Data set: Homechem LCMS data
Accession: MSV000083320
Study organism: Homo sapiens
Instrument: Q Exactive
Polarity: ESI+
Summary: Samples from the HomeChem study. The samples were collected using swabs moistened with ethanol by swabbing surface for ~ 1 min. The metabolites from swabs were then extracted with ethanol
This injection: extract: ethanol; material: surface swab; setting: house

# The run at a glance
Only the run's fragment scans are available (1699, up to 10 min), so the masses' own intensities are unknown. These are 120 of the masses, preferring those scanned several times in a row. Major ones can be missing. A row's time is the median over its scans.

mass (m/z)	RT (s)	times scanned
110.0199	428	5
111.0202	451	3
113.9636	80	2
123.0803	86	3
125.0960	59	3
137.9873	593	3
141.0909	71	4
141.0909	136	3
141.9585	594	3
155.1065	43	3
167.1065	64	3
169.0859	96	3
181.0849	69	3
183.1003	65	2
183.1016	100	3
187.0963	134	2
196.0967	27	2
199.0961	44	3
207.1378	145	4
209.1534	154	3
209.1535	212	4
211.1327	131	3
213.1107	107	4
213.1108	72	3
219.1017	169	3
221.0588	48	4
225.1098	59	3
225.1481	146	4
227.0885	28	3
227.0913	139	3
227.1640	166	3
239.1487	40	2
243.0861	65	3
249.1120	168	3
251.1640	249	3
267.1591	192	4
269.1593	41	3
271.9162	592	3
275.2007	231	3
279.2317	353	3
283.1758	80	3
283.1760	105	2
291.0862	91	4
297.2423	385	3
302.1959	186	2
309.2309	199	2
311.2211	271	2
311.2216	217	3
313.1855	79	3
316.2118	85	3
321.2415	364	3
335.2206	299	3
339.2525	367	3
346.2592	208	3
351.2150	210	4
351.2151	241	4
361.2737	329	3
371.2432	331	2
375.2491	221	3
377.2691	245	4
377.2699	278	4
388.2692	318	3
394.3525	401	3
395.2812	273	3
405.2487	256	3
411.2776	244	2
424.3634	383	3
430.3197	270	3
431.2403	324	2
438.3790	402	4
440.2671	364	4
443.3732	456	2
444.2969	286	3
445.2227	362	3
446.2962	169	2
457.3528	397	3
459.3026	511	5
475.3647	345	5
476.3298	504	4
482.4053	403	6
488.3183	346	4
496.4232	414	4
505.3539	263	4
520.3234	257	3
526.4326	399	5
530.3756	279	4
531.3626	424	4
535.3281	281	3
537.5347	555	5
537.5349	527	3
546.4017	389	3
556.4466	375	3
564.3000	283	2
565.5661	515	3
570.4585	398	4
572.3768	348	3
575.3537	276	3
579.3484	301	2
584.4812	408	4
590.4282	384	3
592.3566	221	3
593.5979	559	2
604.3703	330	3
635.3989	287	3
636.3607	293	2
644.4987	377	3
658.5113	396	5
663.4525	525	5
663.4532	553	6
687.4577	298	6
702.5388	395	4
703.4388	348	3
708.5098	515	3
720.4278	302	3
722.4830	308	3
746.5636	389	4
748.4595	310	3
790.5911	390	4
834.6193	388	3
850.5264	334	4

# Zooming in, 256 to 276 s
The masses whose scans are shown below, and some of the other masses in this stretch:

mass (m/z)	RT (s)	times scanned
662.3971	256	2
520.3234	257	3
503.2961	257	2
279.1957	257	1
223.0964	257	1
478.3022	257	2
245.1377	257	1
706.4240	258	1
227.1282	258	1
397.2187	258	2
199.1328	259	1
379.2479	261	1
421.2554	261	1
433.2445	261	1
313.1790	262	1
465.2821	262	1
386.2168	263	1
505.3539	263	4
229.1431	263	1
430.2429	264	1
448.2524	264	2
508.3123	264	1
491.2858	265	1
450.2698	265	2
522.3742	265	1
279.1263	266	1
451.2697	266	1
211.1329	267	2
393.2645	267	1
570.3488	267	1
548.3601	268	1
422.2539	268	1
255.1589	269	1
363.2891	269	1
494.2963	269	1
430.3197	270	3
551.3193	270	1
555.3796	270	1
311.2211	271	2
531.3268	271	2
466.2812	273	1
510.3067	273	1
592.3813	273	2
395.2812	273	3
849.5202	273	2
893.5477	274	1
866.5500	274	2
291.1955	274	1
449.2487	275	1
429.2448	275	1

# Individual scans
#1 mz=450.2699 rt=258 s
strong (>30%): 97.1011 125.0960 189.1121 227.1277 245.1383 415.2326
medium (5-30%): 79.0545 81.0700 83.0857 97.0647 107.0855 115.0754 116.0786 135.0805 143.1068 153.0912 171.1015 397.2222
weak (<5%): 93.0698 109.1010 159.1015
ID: Best ion formula, uncertain: C21H40NO9+.
Peak assignments: 79.0545 C6H7+; 81.0700 C6H9+; 83.0857 C6H11+; 93.0698 C7H9+; 97.0647 C6H9O+; 97.1011 C7H13+; 107.0855 C8H11+; 109.1010 C8H13+; 115.0754 C6H11O2+; 125.0960 C8H13O+; 135.0805 C9H11O+; 143.1068 C8H15O2+; 153.0912 C9H13O2+; 159.1015 C8H15O3+; 171.1015 C9H15O3+; 189.1121 C9H17O4+; 227.1277 C12H19O4+; 245.1383 C12H21O5+; 397.2222 C21H33O7+ (2 H2O + NH3 lost); 415.2326 C21H35O8+ (H2O + NH3 lost)

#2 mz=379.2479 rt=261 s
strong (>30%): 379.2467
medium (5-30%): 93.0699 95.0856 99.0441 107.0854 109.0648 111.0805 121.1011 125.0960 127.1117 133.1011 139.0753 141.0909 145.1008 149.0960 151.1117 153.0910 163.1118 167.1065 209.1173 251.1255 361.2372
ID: C22H35O5+; most likely C22H34O5 as [M+H]+. No structure assigned. Confidence 0.80.
Peak assignments: 93.0699 C7H9+; 95.0856 C7H11+; 99.0441 C5H7O2+; 107.0854 C8H11+; 109.0648 C7H9O+; 111.0805 C7H11O+; 121.1011 C9H13+; 125.0960 C8H13O+; 127.1117 C8H15O+; 133.1011 C10H13+; 139.0753 C8H11O2+; 141.0909 C8H13O2+; 145.1008 C11H13+; 149.0960 C10H13O+; 151.1117 C10H15O+; 153.0910 C9H13O2+; 163.1118 C11H15O+; 167.1065 C10H15O2+; 209.1173 C12H17O3+; 361.2372 C22H33O4+ (H2O lost); 379.2467 precursor

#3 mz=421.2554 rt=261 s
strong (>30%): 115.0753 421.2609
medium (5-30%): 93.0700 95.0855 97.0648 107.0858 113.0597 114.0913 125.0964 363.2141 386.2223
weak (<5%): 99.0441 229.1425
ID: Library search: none. Candidate ion formulas, none certain: C19H37N2O8+ 0.22. Low-mass fragments fit 125.0964 C8H13O+, 115.0753 C6H11O2+, 114.0913 C6H12NO+, 113.0597 C6H9O2+, 107.0858 C8H11+, 97.0648 C6H9O+, 95.0855 C7H11+, 93.0700 C7H9+.

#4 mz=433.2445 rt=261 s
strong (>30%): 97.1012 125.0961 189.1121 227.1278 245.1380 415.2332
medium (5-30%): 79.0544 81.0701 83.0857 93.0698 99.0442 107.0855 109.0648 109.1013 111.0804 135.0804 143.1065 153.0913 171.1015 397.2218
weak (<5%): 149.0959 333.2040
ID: Probably not a sample metabolite as such: magnesium adduct ion, MgC18H39N3O5S+. Confidence 0.54.

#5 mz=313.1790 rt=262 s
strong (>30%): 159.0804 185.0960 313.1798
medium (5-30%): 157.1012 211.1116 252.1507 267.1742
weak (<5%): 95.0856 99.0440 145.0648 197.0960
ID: Ion formula C20H25O3+; adduct and structure open. Confidence 1.00. Class: Prenol lipids.
Peak assignments: 95.0856 C7H11+; 99.0440 C5H7O2+; 145.0648 C10H9O+; 157.1012 C12H13+; 159.0804 C11H11O+; 185.0960 C13H13O+; 197.0960 C14H13O+; 211.1116 C15H15O+; 267.1742 C19H23O+ (CH2O2 lost); 313.1798 precursor

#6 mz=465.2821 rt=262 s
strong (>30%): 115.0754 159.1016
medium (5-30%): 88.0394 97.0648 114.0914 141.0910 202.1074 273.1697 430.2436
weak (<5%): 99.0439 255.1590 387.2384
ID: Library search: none. No confident formula. Mass differences fit H2O + NH3 to 430.2436. Low-mass fragments fit 159.1016 C8H15O3+, 141.0910 C8H13O2+, 115.0754 C6H11O2+, 114.0914 C6H12NO+, 97.0648 C6H9O+, 88.0394 C3H6NO2+.

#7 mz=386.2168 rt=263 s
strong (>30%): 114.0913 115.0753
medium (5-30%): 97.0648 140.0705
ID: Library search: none. Candidate ion formulas, none certain: C19H32NO7+ 0.90. Under C19H32NO7+: fragments: 115.0753 C6H11O2+, 97.0648 C6H9O+.

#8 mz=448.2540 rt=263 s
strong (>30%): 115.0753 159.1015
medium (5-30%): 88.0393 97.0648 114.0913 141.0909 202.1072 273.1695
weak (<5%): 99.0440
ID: Formula only (level 4): ion C21H38NO9+; adduct uncertain.
Peak assignments: 88.0393 C3H6NO2+; 97.0648 C6H9O+; 99.0440 C5H7O2+; 114.0913 C6H12NO+; 115.0753 C6H11O2+; 141.0909 C8H13O2+; 159.1015 C8H15O3+; 202.1072 C9H16NO4+; 273.1695 C14H25O5+

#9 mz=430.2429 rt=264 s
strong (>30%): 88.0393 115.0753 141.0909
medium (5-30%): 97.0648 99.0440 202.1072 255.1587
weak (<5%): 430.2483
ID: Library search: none. Candidate ion formulas, none certain: C21H36NO8+ 0.75. Under C21H36NO8+: peaks explained: 255.1587 C14H23O4+, 202.1072 C9H16NO4+, 141.0909 C8H13O2+, 115.0753 C6H11O2+, 99.0440 C5H7O2+, 97.0648 C6H9O+.

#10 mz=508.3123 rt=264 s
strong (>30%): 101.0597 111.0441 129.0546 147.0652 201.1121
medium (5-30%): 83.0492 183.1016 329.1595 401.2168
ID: Likely O=C(CCCCC(=O)OCCCCOC(=O)CCCCC(=O)OCCCCO)OCCCCO (C24H42O10, [M+NH4]+). Confidence 0.78. Class: Carboxylic acids and derivatives.
Peak assignments: 83.0492 C5H7O+; 101.0597 C5H9O2+; 111.0441 C6H7O2+; 129.0546 C6H9O3+; 147.0652 C6H11O4+; 183.1016 C10H15O3+; 201.1121 C10H17O4+
Possible structures for C24H42O10 [M+NH4]+ (probability): 0.78 O=C(CCCCC(=O)OCCCCOC(=O)CCCCC(=O)OCCCCO)OCCCCO; 0.22 none of these

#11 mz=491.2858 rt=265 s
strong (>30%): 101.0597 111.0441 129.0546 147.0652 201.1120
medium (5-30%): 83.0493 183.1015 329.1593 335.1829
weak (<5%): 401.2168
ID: Appears at about the same time as scan 10, and together they fit one molecule, C24H42O10, as [M+NH4]+ there and [M+H]+ here. Likely O=C(CCCCC(=O)OCCCCOC(=O)CCCCC(=O)OCCCCO)OCCCCO (C24H42O10, [M+H]+). Confidence 0.71. Class: Carboxylic acids and derivatives.
Peak assignments: 83.0493 C5H7O+; 101.0597 C5H9O2+; 111.0441 C6H7O2+; 129.0546 C6H9O3+; 147.0652 C6H11O4+; 183.1015 C10H15O3+; 201.1120 C10H17O4+; 329.1593 C16H25O7+; 401.2168 C20H33O8+ (C4H10O2 lost)
Possible structures for C24H42O10 [M+H]+ (probability): 0.71 O=C(CCCCC(=O)OCCCCOC(=O)CCCCC(=O)OCCCCO)OCCCCO; 0.29 none of these

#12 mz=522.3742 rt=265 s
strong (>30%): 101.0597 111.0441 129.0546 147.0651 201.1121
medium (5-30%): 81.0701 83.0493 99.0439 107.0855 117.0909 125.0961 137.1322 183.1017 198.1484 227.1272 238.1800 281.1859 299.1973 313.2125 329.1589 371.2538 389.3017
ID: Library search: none. No confident formula. Low-mass fragments fit 137.1322 C10H17+, 129.0546 C6H9O3+, 125.0961 C8H13O+, 117.0909 C6H13O2+, 111.0441 C6H7O2+, 107.0855 C8H11+, 101.0597 C5H9O2+, 99.0439 C5H7O2+, 83.0493 C5H7O+, 81.0701 C6H9+.

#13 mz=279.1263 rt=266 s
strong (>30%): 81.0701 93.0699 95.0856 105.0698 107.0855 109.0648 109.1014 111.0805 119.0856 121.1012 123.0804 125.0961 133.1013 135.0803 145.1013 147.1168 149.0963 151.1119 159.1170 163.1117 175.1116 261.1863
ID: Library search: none. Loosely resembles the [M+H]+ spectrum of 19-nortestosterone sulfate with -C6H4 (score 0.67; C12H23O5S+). Candidate ion formulas, none certain: C12H23O5S+ 0.13. Low-mass fragments fit 163.1117 C11H15O+, 159.1170 C12H15+, 151.1119 C10H15O+, 149.0963 C10H13O+, 147.1168 C11H15+, 145.1013 C11H13+, 135.0803 C9H11O+, 133.1013 C10H13+, 125.0961 C8H13O+, 123.0804 C8H11O+, 121.1012 C9H13+, 119.0856 C9H11+, 111.0805 C7H11O+, 109.1014 C8H13+, 109.0648 C7H9O+, 107.0855 C8H11+, 105.0698 C8H9+, 95.0856 C7H11+, 93.0699 C7H9+, 81.0701 C6H9+.

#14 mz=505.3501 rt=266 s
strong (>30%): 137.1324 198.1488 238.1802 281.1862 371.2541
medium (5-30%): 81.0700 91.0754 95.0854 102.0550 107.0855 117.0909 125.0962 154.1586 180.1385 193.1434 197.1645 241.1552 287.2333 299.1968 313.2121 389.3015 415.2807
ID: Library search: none. No confident formula. Low-mass fragments fit 154.1586 C10H20N+, 137.1324 C10H17+, 125.0962 C8H13O+, 117.0909 C6H13O2+, 107.0855 C8H11+, 102.0550 C4H8NO2+, 95.0854 C7H11+, 91.0754 C4H11O2+, 81.0700 C6H9+.

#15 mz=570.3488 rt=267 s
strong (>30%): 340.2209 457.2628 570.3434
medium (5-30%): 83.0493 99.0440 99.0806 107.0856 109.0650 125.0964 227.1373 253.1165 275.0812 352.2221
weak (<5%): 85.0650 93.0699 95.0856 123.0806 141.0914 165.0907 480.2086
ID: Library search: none. No confident formula. Low-mass fragments fit 141.0914 C8H13O2+, 125.0964 C8H13O+, 123.0806 C8H11O+, 109.0650 C7H9O+, 107.0856 C8H11+, 99.0806 C6H11O+, 99.0440 C5H7O2+, 83.0493 C5H7O+.

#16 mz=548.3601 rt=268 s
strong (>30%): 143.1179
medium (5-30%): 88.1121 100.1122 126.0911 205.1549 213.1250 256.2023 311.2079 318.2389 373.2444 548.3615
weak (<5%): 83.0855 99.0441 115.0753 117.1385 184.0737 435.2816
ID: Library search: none. No confident formula. Low-mass fragments fit 143.1179 C7H15N2O+, 126.0911 C7H12NO+, 100.1122 C6H14N+, 88.1121 C5H14N+.

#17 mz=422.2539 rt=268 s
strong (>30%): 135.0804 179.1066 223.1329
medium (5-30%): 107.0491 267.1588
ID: C23H36NO6+; most likely C23H32O6 as [M+NH4]+. No structure assigned. Confidence 0.99. Class: Benzene and substituted derivatives.
Peak assignments: 107.0491 C7H7O+; 135.0804 C9H11O+; 179.1066 C11H15O2+; 223.1329 C13H19O3+; 267.1588 C15H23O4+
Possible structures for C23H32O6 [M+NH4]+ (probability): 0.18 CC(C)(c1ccc(OCCOCCO)cc1)c1ccc(OCCOCCO)cc1; 0.18 CC(C)(c1ccc(OCCO)cc1)c1ccc(OCCOCCOCCO)cc1 (in silico); 0.64 none of these

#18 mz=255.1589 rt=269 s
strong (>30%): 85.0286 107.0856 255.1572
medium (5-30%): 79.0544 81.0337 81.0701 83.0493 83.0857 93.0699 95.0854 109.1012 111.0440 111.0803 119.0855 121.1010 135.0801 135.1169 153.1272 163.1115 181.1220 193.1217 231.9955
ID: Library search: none. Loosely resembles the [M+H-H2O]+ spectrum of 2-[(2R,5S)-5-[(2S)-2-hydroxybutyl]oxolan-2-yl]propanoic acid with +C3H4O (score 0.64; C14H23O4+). Candidate ion formulas, none certain: C14H23O4+ 0.83. Under C14H23O4+: assigned ions: 193.1217 C12H17O2+, 181.1220 C11H17O2+, 163.1115 C11H15O+, 153.1272 C10H17O+, 135.1169 C10H15+, 135.0801 C9H11O+, 121.1010 C9H13+, 119.0855 C9H11+, 111.0803 C7H11O+, 111.0440 C6H7O2+, 109.1012 C8H13+, 107.0856 C8H11+, 95.0854 C7H11+, 93.0699 C7H9+, 85.0286 C4H5O2+, 83.0857 C6H11+, 83.0493 C5H7O+, 81.0701 C6H9+, 81.0337 C5H5O+, 79.0544 C6H7+. Mass differences fit C6H10O4 to 109.1012.

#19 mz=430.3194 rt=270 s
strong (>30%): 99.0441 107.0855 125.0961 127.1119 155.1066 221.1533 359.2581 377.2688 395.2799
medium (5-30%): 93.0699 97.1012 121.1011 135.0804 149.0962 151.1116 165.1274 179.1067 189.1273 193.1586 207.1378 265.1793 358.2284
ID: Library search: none. No confident formula. Low-mass fragments fit 165.1274 C11H17O+, 155.1066 C9H15O2+, 151.1116 C10H15O+, 149.0962 C10H13O+, 135.0804 C9H11O+, 127.1119 C8H15O+, 125.0961 C8H13O+, 121.1011 C9H13+, 107.0855 C8H11+, 99.0441 C5H7O2+, 97.1012 C7H13+, 93.0699 C7H9+.

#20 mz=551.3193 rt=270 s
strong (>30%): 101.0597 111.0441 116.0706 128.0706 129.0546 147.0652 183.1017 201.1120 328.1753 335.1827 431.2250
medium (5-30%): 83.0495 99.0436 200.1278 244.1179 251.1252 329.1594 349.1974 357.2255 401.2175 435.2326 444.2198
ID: Best ion formula, uncertain: C28H48NaO9+. A better scan would help confirm this. Confidence 0.73.
Peak assignments: 83.0495 C5H7O+; 99.0436 C5H7O2+; 101.0597 C5H9O2+; 111.0441 C6H7O2+; 129.0546 C6H9O3+; 147.0652 C6H11O4+; 183.1017 C10H15O3+; 201.1120 C10H17O4+; 251.1252 C12H20NaO4+; 329.1594 C16H25O7+; 335.1827 C17H28NaO5+; 349.1974 C18H30NaO5+; 401.2175 C20H33O8+; 431.2250 C19H36NaO9+

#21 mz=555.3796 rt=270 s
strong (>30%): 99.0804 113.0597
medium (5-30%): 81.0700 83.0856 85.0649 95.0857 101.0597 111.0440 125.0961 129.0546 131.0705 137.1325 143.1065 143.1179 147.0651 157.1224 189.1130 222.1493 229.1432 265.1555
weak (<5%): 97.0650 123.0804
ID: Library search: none. Candidate ion formulas, none certain: C33H51N2O5+ 0.57. Under C33H51N2O5+: fragment formulas: 265.1555 C14H21N2O3+, 229.1432 C12H21O4+, 222.1493 C13H20NO2+, 157.1224 C9H17O2+, 147.0651 C6H11O4+, 143.1179 C7H15N2O+, 143.1065 C8H15O2+, 137.1325 C10H17+, 131.0705 C6H11O3+, 129.0546 C6H9O3+, 125.0961 C8H13O+, 123.0804 C8H11O+, 113.0597 C6H9O2+, 111.0440 C6H7O2+, 101.0597 C5H9O2+, 99.0804 C6H11O+, 97.0650 C6H9O+, 95.0857 C7H11+, 85.0649 C5H9O+, 83.0856 C6H11+, 81.0700 C6H9+.

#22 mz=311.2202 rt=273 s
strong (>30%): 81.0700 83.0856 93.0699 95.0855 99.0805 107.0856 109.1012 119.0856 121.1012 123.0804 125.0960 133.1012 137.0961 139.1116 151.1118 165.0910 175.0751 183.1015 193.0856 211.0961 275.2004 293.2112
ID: Ion formula C18H31O4+; adduct and structure open. A better scan would help confirm this. Confidence 0.98.
Peak assignments: 81.0700 C6H9+; 83.0856 C6H11+; 93.0699 C7H9+; 95.0855 C7H11+; 99.0805 C6H11O+; 107.0856 C8H11+; 109.1012 C8H13+; 119.0856 C9H11+; 121.1012 C9H13+; 123.0804 C8H11O+; 125.0960 C8H13O+; 133.1012 C10H13+; 137.0961 C9H13O+; 139.1116 C9H15O+; 151.1118 C10H15O+; 165.0910 C10H13O2+; 183.1015 C10H15O3+; 211.0961 C11H15O4+; 275.2004 C18H27O2+ (2 H2O lost); 293.2112 C18H29O3+ (H2O lost)

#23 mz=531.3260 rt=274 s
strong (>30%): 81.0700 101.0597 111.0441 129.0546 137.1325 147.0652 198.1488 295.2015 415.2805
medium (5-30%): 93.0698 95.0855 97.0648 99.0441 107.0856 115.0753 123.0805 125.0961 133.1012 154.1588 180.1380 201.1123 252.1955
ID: Best ion formula, uncertain: C26H47N2O9+. Confidence 0.56.
Peak assignments: 81.0700 C6H9+; 93.0698 C7H9+; 95.0855 C7H11+; 97.0648 C6H9O+; 99.0441 C5H7O2+; 101.0597 C5H9O2+; 107.0856 C8H11+; 111.0441 C6H7O2+; 115.0753 C6H11O2+; 123.0805 C8H11O+; 125.0961 C8H13O+; 129.0546 C6H9O3+; 133.1012 C10H13+; 137.1325 C10H17+; 147.0652 C6H11O4+; 154.1588 C10H20N+; 180.1380 C11H18NO+; 198.1488 C11H20NO2+; 201.1123 C10H17O4+; 252.1955 C15H26NO2+; 295.2015 C16H27N2O3+; 415.2805 C21H39N2O6+

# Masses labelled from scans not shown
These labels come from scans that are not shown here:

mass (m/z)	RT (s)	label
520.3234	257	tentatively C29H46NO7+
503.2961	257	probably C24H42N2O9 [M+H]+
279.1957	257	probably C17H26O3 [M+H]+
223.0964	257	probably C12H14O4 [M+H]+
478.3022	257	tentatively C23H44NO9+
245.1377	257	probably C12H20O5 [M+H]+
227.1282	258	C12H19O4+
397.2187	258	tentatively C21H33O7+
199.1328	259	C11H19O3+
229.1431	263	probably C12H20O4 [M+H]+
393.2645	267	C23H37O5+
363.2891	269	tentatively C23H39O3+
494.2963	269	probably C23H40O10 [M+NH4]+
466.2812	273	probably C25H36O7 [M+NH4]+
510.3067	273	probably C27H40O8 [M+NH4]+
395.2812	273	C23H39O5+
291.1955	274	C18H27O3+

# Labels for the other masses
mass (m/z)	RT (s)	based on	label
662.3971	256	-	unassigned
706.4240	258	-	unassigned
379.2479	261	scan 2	probably C22H34O5 [M+H]+
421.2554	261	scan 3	unassigned
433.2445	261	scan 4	probably a magnesium adduct ion
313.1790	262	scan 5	C20H25O3+
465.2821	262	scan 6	unassigned
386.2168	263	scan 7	unassigned
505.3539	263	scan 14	unassigned
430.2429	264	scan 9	unassigned
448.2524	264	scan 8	C21H38NO9+
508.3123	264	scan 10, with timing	probably [M+NH4]+ of the molecule that gives 491.2858 (C24H42O10), usually a lab contaminant
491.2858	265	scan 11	likely O=C(CCCCC(=O)OCCCCOC(=O)CCCCC(=O)OCCCCO)OCCCCO, C24H42O10 [M+H]+, usually a lab contaminant
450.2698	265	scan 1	tentatively C21H40NO9+
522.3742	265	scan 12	unassigned
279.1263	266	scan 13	unassigned
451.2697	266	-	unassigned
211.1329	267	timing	probably [M+H-H2O]+ of the molecule that gives 229.1431 (C12H20O4)
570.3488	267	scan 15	unassigned
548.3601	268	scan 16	unassigned
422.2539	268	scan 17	probably C23H32O6 [M+NH4]+
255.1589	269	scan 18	unassigned
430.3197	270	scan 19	unassigned
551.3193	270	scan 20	tentatively C28H48NaO9+
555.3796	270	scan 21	unassigned
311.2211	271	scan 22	probably C18H31O4+
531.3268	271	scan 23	tentatively C26H47N2O9+
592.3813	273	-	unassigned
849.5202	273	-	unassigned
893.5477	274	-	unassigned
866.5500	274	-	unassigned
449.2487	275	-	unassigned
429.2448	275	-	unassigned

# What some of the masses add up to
- At 263 s, 2 masses probably come from one molecule, C12H20O4: 229.1431 [M+H]+ and 211.1329 [M+H-H2O]+.
- At 265 s, 2 masses probably come from one molecule, likely O=C(CCCCC(=O)OCCCCOC(=O)CCCCC(=O)OCCCCO)OCCCCO (C24H42O10), usually a lab contaminant: 491.2858 [M+H]+ and 508.3123 [M+NH4]+.